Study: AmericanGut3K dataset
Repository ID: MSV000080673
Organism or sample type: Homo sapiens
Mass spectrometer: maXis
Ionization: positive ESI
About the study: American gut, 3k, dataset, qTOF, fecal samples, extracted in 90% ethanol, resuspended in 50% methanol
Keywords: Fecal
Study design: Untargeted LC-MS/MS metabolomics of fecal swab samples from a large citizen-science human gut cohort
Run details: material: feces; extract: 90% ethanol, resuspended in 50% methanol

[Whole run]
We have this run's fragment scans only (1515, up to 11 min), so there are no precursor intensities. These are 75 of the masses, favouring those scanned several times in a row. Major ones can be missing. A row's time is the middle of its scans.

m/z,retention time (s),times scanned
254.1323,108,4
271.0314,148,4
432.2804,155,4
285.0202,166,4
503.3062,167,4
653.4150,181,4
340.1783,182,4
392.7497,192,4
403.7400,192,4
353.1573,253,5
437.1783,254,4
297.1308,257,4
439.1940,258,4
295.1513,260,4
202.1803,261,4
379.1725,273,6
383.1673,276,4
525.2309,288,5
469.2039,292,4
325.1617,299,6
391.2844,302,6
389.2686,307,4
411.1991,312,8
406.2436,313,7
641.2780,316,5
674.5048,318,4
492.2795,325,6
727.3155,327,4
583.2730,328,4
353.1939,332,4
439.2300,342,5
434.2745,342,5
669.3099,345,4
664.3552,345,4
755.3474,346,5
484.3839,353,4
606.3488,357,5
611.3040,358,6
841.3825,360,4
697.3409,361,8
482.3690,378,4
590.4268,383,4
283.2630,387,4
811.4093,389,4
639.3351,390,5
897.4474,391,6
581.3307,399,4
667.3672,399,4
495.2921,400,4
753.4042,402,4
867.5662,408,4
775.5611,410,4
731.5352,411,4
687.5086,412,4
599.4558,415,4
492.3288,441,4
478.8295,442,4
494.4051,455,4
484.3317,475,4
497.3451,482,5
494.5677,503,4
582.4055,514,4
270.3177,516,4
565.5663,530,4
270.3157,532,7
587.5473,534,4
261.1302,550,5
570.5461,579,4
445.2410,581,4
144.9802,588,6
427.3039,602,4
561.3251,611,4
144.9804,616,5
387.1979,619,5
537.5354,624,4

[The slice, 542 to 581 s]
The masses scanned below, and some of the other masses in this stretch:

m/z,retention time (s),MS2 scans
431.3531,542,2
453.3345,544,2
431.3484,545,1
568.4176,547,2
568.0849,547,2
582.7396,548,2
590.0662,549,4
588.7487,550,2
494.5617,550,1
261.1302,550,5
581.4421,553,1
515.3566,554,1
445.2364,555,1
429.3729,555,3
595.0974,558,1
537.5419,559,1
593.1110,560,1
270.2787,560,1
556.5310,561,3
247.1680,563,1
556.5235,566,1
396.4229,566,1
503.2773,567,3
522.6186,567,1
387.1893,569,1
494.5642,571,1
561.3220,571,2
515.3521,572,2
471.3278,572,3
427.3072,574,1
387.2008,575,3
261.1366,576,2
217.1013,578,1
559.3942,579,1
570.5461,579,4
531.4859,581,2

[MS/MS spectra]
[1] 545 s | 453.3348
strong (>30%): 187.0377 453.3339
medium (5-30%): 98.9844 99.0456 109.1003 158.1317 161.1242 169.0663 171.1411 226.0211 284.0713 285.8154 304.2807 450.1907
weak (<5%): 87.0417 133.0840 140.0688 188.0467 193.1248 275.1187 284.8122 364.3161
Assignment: The ion is C30H45O3+. A better scan would help confirm this.

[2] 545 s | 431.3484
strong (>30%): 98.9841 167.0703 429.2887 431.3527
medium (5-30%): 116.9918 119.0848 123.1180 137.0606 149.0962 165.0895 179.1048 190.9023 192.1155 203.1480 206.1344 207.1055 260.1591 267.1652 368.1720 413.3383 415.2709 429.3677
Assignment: Precursor loses H2O to 413.3383. Low-mass fragments fit 149.0962 C10H13O+, 119.0848 C9H11+.

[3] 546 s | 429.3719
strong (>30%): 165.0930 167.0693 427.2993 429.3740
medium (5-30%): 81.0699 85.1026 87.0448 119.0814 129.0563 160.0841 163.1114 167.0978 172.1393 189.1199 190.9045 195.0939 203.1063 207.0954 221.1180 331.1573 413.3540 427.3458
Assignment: Best ion formula, uncertain: C29H49O2+.

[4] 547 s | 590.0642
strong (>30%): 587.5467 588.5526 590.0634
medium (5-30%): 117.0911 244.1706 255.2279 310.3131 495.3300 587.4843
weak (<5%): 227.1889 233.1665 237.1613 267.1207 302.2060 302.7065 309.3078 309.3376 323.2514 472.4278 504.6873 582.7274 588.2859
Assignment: Reads as inorganic or metal-containing ion. A better scan would help confirm this.

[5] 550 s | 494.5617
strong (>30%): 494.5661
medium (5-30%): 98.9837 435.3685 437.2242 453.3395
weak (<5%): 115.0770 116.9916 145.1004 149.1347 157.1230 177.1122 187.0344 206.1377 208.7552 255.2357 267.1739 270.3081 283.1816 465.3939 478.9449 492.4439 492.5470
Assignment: Low-mass fragments fit 157.1230 C9H17O2+, 145.1004 C11H13+.

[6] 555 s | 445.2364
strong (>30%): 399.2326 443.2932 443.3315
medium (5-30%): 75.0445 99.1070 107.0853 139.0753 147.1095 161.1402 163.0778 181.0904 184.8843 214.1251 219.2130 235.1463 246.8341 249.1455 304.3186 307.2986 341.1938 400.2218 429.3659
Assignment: Low-mass fragments fit 161.1402 C6H17N4O+, 107.0853 C8H11+, 75.0445 C3H7O2+.

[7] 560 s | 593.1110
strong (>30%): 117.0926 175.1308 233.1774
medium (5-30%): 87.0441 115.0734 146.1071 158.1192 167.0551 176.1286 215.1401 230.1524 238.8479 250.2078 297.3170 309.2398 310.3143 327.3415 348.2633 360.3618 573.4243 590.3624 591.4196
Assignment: Low-mass fragments fit 87.0441 C4H7O2+.

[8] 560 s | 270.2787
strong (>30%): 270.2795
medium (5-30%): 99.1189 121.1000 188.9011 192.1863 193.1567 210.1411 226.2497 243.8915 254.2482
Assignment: Best ion formula, uncertain: C17H36NO+. A better scan would help confirm this.

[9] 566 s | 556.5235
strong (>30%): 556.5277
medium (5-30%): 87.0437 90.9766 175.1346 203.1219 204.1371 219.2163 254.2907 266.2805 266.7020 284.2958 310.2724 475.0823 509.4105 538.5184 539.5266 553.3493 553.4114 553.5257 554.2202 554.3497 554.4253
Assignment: Low-mass fragments fit 87.0437 C4H7O2+.

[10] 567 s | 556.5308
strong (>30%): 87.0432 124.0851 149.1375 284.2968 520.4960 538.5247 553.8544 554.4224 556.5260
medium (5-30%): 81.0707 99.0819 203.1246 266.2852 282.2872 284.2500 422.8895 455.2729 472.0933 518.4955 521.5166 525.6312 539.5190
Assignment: Best ion formula, uncertain: C34H70NO4+.

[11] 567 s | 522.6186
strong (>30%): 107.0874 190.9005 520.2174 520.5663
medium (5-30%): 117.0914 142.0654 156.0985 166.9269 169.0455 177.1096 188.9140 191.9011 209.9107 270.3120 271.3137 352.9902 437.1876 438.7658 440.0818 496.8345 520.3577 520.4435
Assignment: Low-mass fragments fit 142.0654 C10H8N+, 117.0914 C6H13O2+.

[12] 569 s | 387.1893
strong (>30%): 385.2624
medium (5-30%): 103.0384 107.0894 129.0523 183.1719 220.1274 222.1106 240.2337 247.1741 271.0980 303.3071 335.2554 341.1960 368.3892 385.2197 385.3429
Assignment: Best ion formula, uncertain: C21H27N2O5+. A better scan would help confirm this.

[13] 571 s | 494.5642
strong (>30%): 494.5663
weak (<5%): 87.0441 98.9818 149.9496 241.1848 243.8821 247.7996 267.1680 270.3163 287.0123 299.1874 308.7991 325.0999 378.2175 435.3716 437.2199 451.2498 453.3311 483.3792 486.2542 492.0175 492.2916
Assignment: Best ion formula, uncertain: C34H72N+. A better scan would help confirm this.

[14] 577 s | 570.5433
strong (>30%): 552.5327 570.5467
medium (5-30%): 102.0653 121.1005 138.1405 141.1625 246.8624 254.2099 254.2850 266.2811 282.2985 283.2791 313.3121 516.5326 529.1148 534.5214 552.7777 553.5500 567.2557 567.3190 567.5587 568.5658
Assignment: Best ion formula, uncertain: C35H72NO4+.

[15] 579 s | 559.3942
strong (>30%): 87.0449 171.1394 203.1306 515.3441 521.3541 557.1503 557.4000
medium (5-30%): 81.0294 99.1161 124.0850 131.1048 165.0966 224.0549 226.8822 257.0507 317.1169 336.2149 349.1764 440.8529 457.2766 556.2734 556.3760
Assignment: Low-mass fragments fit 99.1161 C7H15+, 87.0449 C4H7O2+.

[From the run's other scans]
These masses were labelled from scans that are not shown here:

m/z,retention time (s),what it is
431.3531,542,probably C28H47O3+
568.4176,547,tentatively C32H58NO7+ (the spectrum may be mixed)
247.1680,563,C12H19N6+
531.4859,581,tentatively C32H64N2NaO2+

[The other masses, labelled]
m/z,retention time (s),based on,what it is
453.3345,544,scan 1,probably C30H45O3+
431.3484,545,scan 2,no label
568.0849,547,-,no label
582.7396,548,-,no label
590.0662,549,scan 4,probably an inorganic or metal-containing ion
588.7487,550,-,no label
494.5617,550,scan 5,no label
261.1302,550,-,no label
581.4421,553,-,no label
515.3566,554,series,"likely a PEG-type polymer or detergent, one of a series 44.026 Da apart in neutral mass"
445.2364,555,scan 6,no label
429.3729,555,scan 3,tentatively C29H49O2+
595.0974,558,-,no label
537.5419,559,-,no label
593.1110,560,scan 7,no label
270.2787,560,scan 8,tentatively C17H36NO+
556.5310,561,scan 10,tentatively C34H70NO4+
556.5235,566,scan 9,no label
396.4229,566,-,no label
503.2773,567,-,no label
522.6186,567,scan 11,no label
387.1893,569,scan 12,tentatively C21H27N2O5+
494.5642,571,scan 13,tentatively C34H72N+
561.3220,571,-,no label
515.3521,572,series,"likely a PEG-type polymer or detergent, one of a series 44.026 Da apart in neutral mass"
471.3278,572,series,"likely a PEG-type polymer or detergent, one of a series 44.026 Da apart in neutral mass"
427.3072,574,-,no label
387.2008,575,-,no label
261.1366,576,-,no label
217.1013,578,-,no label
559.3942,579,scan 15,no label
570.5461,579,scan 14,tentatively C35H72NO4+